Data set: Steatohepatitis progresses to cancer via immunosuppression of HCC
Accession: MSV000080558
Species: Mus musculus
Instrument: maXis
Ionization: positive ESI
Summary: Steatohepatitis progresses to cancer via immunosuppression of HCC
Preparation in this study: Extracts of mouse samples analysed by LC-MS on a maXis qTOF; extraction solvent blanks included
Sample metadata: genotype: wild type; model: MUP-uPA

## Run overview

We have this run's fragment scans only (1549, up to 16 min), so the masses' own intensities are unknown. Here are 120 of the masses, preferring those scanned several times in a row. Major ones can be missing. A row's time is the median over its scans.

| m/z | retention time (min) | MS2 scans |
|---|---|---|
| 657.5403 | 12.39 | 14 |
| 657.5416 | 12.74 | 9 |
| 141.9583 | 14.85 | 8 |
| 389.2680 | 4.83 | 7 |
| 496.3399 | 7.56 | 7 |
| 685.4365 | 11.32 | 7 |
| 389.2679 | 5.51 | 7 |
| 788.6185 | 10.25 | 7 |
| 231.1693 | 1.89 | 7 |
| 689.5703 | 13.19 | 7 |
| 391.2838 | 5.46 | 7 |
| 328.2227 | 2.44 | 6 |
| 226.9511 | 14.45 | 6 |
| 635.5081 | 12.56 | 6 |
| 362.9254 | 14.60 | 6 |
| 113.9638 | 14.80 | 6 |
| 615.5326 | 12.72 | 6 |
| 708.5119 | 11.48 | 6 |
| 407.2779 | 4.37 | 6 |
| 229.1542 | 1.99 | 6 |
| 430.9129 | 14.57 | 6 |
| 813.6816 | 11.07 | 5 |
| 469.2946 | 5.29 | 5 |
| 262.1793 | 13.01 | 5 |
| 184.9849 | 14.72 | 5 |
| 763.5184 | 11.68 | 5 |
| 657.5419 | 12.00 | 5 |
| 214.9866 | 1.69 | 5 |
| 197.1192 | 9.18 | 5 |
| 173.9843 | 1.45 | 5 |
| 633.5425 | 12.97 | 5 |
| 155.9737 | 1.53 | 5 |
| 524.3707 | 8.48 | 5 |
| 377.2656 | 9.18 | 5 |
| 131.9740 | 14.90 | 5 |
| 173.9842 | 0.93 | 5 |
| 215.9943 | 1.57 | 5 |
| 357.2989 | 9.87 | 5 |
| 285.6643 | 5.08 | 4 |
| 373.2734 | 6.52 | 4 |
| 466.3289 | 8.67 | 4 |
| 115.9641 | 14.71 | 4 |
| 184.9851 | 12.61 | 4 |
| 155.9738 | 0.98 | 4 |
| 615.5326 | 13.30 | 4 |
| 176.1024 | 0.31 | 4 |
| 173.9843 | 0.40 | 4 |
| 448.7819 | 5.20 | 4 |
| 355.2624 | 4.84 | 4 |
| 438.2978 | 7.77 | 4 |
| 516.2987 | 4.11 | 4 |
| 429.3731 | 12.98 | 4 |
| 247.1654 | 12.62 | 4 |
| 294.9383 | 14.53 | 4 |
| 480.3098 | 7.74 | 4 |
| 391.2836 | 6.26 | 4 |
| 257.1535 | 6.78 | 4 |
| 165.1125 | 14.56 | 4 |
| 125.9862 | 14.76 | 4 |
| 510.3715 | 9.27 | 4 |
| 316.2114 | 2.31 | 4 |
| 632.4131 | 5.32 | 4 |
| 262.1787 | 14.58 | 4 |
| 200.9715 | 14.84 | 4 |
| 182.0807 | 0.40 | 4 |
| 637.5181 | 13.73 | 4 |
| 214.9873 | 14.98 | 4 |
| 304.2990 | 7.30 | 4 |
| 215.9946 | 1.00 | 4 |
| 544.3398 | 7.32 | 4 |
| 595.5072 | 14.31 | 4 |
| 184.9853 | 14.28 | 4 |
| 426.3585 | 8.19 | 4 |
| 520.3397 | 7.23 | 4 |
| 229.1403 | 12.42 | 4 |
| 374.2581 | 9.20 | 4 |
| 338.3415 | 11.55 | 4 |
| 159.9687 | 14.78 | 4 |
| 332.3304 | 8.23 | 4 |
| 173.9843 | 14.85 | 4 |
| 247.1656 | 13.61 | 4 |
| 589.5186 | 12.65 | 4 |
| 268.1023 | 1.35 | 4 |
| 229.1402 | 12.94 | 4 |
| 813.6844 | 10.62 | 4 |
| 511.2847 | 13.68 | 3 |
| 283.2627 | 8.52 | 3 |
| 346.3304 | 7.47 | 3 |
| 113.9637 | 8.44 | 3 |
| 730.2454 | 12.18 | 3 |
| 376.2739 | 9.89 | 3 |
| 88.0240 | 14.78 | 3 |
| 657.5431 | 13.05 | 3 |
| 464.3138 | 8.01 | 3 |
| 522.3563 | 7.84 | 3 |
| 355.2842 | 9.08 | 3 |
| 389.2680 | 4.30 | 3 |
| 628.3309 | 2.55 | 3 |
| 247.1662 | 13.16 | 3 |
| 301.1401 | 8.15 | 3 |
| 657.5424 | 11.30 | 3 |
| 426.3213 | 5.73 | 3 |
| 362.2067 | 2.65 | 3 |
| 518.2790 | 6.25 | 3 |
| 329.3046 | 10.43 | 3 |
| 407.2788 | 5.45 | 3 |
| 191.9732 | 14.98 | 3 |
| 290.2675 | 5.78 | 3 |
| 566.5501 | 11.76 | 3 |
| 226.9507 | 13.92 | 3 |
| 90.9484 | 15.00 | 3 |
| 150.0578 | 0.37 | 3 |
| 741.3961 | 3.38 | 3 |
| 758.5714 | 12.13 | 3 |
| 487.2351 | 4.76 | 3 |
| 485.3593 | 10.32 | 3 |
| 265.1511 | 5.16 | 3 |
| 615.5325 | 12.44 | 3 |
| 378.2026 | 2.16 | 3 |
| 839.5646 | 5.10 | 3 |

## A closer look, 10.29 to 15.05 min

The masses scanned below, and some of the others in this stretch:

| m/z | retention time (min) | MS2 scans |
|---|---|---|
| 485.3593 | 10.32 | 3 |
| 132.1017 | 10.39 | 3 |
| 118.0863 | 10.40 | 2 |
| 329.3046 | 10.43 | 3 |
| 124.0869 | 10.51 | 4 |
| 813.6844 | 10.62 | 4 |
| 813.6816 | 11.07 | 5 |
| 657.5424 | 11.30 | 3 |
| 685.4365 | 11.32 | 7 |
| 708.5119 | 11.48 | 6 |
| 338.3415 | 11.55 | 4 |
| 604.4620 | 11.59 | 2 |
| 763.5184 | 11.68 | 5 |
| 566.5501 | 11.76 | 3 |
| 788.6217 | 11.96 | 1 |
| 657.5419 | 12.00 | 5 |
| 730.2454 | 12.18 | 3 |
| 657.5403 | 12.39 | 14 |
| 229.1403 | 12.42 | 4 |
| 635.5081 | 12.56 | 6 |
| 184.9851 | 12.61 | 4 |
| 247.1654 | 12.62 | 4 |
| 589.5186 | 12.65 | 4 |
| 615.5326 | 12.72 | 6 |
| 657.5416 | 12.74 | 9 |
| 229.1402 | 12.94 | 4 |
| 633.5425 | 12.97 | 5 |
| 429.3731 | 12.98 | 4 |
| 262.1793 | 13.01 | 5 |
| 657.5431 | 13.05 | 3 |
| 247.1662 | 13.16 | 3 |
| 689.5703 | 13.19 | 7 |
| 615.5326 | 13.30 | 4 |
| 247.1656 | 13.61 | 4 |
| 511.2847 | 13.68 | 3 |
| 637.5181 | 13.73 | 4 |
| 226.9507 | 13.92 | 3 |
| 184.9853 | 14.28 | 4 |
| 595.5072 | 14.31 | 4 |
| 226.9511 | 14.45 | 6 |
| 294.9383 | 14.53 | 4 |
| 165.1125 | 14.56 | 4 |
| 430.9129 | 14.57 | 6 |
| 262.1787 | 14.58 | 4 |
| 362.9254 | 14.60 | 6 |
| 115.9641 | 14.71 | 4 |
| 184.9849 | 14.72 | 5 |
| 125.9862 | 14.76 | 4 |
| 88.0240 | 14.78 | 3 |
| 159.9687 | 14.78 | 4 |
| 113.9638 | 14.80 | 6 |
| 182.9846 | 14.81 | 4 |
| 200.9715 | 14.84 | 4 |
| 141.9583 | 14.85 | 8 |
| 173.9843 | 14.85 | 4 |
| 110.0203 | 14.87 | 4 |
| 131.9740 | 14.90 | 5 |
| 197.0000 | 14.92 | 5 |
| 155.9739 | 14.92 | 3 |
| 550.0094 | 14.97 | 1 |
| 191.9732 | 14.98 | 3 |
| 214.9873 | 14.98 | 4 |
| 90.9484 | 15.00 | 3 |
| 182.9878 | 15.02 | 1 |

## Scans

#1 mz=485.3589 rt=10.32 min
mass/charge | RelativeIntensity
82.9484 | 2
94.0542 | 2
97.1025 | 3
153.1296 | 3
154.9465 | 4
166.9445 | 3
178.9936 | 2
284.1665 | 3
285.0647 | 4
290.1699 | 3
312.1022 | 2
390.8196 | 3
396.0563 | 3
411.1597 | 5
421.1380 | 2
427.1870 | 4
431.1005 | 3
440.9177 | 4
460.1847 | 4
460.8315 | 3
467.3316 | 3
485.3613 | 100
Composition C29H50NaO4+; not identified further. Another ion of the same compound would help confirm this.

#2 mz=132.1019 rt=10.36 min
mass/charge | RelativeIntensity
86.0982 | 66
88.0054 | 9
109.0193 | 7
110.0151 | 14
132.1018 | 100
Composition C6H14NO2+; not identified further.

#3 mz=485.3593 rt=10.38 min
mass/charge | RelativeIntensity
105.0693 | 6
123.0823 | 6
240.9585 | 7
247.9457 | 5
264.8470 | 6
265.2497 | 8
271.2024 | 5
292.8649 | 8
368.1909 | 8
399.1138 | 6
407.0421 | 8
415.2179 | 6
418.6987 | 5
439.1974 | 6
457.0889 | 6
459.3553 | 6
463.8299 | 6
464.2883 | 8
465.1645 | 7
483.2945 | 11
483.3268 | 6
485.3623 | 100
Best ion formula, uncertain: C29H50NaO4+. Another ion of the same compound would help confirm this.

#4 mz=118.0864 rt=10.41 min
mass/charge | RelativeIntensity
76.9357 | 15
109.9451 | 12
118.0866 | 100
Best ion formula, uncertain: C5H12NO2+. A better scan would help confirm this.

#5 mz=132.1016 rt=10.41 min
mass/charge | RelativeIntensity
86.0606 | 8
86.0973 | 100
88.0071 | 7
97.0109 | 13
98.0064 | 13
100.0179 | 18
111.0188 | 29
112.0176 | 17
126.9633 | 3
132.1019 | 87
Tentatively Leucine, CC(C)CC(N)C(=O)O or a related isomer (C6H13NO2, [M+H]+). (p = 0.53). Likely class: Carboxylic acids and derivatives. A better scan would help confirm this.
Peak assignments:
- 86.0606 C4H8NO+ (C2H6O lost)
- 86.0973 C5H12N+ (CH2O2 lost)
- 132.1019 C6H14NO2+ (precursor)

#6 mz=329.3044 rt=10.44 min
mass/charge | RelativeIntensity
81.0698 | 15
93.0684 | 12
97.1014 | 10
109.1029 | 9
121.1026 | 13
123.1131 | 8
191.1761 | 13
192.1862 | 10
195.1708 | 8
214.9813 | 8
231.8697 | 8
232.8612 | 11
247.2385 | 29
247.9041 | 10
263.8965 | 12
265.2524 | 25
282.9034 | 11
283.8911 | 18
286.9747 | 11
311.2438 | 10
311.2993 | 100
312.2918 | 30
Best ion formula, uncertain: C20H41O3+. Much of the strong signal is not assigned to this ion.

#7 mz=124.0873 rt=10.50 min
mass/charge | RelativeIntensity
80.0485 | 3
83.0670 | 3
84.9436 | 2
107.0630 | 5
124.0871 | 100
Best ion formula, uncertain: C6H10N3+. A better scan would help confirm this.

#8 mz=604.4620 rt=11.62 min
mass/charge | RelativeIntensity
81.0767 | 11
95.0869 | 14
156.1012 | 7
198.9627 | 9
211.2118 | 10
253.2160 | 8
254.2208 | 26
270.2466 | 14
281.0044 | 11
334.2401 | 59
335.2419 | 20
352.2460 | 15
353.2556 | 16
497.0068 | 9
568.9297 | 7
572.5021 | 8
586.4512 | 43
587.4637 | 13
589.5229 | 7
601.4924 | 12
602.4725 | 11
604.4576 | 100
Precursor loses H2O to 586.4512. By mass alone: 95.0869 C7H11+. Formula candidates: C35H62N3O5+ 0.09. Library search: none.

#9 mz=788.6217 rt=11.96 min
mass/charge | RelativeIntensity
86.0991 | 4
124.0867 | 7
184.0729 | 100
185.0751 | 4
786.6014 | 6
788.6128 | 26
C44H87NO8P+; most likely C44H86NO8P as [M+H]+. No structure assigned. (p = 0.94).
Peak assignments:
- 184.0729 C5H15NO4P+
- 788.6128 C44H87NO8P+ (precursor)

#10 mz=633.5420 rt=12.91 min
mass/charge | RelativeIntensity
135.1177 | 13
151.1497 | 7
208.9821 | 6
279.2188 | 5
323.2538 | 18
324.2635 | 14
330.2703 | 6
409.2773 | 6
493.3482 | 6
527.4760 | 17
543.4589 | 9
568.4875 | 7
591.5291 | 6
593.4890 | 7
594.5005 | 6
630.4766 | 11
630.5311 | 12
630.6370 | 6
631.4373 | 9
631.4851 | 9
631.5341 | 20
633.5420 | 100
Precursor loses C2H2O to 591.5291. By mass alone: 151.1497 C11H19+, 135.1177 C10H15+. No confident formula. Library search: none.

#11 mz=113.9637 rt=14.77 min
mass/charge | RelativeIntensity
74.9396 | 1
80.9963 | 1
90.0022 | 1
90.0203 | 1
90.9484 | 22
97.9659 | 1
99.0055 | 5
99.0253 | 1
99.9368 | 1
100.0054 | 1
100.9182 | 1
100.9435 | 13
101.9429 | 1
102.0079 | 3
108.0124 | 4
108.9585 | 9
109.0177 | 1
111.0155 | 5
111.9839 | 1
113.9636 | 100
Likely inorganic or metal-containing ion. (p = 0.80)

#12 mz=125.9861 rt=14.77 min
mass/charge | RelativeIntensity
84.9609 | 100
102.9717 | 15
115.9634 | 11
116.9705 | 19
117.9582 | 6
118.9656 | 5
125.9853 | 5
Likely inorganic or metal-containing ion. (p = 0.80)

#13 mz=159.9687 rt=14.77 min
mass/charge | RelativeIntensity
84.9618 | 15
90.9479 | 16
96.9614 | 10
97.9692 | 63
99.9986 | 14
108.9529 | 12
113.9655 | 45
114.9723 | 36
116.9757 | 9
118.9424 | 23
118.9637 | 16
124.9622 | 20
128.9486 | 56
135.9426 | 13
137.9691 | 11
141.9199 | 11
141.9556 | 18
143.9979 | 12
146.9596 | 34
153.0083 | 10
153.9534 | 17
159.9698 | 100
Best ion formula, uncertain: C4H2NO4S+. A better scan would help confirm this.

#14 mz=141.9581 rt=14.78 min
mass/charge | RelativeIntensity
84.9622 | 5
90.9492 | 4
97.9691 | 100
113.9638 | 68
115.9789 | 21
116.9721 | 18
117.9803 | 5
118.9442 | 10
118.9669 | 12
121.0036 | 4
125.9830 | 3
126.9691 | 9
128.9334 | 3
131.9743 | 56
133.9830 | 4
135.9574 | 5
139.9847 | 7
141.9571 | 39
Likely inorganic or metal-containing ion. (p = 0.80)

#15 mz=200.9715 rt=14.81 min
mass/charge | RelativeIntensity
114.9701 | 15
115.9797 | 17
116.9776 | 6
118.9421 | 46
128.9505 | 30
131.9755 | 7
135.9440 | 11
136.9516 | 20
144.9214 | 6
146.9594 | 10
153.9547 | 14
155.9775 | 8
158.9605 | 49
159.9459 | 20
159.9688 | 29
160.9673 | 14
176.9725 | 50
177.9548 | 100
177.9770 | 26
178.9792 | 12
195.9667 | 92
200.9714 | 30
Likely inorganic or metal-containing ion. (p = 0.80)

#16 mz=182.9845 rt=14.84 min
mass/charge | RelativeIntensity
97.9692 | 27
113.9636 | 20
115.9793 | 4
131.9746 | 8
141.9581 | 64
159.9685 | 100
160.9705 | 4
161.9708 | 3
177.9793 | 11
Likely inorganic or metal-containing ion. (p = 0.80)

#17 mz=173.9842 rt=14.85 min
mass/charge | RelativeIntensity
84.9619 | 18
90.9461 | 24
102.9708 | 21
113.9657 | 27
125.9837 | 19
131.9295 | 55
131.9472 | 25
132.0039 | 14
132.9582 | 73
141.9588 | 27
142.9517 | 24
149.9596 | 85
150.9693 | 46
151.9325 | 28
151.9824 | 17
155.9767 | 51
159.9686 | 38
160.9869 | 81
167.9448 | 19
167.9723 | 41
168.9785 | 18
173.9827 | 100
Likely inorganic or metal-containing ion. (p = 0.80)

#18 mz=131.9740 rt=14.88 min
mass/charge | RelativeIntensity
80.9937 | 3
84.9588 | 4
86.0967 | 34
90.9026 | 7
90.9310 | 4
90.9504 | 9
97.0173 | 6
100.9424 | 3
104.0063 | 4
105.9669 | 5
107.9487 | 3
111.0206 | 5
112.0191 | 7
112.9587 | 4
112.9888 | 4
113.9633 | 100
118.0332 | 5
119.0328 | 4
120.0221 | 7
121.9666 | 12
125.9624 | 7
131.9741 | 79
Likely inorganic or metal-containing ion. (p = 0.80)

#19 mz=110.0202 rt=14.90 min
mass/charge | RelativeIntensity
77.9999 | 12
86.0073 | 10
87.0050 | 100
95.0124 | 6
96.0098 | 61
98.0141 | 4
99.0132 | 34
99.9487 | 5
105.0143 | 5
Likely inorganic or metal-containing ion. A better scan would help confirm this. (p = 0.80)

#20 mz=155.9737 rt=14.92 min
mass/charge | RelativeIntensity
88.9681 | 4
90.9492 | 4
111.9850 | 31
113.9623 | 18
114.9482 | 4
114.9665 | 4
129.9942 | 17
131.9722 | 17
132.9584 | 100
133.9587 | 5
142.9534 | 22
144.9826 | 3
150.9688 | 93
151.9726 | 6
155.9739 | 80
Likely inorganic or metal-containing ion. (p = 0.80)

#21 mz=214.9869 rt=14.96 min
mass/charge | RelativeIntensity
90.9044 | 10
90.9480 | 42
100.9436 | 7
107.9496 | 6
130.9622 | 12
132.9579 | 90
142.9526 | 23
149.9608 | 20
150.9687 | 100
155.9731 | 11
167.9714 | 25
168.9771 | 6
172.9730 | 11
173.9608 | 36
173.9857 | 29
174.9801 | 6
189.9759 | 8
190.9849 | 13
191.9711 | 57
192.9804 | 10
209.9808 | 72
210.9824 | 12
Likely inorganic or metal-containing ion. (p = 0.80)

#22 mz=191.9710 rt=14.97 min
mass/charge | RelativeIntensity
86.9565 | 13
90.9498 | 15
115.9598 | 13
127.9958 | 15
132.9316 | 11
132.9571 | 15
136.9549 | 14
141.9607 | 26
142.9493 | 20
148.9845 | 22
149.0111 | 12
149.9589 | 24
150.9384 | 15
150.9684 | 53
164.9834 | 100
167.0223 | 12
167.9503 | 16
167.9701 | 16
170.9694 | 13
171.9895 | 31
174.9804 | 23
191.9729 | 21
Likely inorganic or metal-containing ion. A better scan would help confirm this. (p = 0.78)

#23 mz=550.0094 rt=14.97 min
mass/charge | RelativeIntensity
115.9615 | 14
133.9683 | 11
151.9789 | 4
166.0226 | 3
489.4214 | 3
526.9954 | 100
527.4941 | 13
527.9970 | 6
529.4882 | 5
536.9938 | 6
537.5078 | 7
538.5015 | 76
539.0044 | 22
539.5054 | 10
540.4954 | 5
Likely inorganic or metal-containing ion. A better scan would help confirm this. (p = 0.75)

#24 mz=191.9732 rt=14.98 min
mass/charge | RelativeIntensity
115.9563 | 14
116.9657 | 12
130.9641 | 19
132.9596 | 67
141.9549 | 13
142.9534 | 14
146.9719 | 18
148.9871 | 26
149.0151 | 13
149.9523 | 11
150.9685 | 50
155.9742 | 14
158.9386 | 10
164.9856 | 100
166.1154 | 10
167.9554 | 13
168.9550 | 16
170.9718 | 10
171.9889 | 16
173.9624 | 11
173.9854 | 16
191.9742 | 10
Likely inorganic or metal-containing ion. A better scan would help confirm this. (p = 0.78)

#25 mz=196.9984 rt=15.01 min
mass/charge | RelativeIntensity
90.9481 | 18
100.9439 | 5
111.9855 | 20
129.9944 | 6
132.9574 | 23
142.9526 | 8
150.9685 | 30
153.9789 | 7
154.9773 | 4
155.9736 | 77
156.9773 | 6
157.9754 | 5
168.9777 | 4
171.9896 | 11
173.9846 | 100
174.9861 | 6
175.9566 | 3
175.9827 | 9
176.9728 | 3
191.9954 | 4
Likely inorganic or metal-containing ion. (p = 0.80)

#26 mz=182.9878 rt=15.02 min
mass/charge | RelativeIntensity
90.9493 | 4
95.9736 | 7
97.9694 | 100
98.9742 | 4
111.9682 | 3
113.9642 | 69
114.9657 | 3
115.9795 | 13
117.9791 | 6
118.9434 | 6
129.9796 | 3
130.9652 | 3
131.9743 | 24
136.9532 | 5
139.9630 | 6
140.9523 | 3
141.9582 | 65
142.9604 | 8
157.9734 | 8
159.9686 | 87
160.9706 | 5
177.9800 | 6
Likely inorganic or metal-containing ion. (p = 0.80)

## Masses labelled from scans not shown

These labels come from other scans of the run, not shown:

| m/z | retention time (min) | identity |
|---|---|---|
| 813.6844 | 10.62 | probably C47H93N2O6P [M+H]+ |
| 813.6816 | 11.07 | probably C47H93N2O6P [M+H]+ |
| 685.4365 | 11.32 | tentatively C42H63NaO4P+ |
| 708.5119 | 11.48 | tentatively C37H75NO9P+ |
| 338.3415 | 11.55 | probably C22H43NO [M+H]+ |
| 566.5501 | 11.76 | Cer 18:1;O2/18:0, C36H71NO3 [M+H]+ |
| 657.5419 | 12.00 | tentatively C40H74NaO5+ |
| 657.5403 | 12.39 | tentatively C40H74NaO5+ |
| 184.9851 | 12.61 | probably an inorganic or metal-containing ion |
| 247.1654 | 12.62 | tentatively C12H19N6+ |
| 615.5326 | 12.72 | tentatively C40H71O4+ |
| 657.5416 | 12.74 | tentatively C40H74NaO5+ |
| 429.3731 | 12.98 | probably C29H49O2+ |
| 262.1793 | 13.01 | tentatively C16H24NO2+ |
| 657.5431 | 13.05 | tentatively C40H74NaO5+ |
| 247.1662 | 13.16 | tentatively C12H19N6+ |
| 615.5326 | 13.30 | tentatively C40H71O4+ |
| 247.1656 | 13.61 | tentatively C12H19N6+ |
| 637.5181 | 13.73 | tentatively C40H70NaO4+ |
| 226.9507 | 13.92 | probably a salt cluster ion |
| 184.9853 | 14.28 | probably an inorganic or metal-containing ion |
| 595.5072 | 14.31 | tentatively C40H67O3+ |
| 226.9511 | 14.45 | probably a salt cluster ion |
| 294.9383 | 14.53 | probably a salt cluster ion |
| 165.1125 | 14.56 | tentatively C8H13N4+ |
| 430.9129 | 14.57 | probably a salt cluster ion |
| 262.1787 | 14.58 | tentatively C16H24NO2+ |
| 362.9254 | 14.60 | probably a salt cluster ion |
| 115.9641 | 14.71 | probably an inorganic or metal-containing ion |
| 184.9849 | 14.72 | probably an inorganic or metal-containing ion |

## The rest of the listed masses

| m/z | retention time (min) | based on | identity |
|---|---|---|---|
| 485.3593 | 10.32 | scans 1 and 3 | probably C29H50NaO4+ |
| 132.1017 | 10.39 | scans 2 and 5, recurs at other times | tentatively Leucine or an isomer, C6H13NO2 [M+H]+ (perhaps background, or a peak's tail) |
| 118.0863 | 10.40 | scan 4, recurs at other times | tentatively C5H12NO2+ (perhaps background, or a peak's tail) |
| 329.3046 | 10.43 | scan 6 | tentatively C20H41O3+ (the spectrum may be mixed) |
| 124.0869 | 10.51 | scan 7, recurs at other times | tentatively C6H10N3+ (perhaps background, or a peak's tail) |
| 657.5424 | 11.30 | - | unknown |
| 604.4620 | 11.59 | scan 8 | unknown |
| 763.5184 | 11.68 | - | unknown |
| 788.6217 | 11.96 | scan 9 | probably C44H86NO8P [M+H]+ |
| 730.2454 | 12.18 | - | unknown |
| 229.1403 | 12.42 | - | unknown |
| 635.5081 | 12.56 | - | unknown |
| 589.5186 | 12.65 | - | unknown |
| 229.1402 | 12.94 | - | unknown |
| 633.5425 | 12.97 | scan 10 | unknown |
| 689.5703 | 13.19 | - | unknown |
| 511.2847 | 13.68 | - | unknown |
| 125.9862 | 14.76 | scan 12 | probably an inorganic or metal-containing ion |
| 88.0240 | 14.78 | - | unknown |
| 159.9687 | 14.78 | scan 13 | tentatively C4H2NO4S+ |
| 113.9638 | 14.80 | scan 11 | probably an inorganic or metal-containing ion |
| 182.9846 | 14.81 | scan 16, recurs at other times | probably an inorganic or metal-containing ion (perhaps background, or a peak's tail) |
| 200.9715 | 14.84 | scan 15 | probably an inorganic or metal-containing ion |
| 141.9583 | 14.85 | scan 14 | probably an inorganic or metal-containing ion |
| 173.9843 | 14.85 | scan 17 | probably an inorganic or metal-containing ion |
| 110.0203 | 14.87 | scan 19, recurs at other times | probably an inorganic or metal-containing ion (perhaps background, or a peak's tail) |
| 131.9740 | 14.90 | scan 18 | probably an inorganic or metal-containing ion |
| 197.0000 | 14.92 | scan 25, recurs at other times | probably an inorganic or metal-containing ion (perhaps background, or a peak's tail) |
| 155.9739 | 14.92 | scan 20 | probably an inorganic or metal-containing ion |
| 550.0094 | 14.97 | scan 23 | probably an inorganic or metal-containing ion |
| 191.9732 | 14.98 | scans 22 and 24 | probably an inorganic or metal-containing ion |
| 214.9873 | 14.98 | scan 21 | probably an inorganic or metal-containing ion |
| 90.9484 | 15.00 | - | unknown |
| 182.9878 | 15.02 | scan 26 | probably an inorganic or metal-containing ion |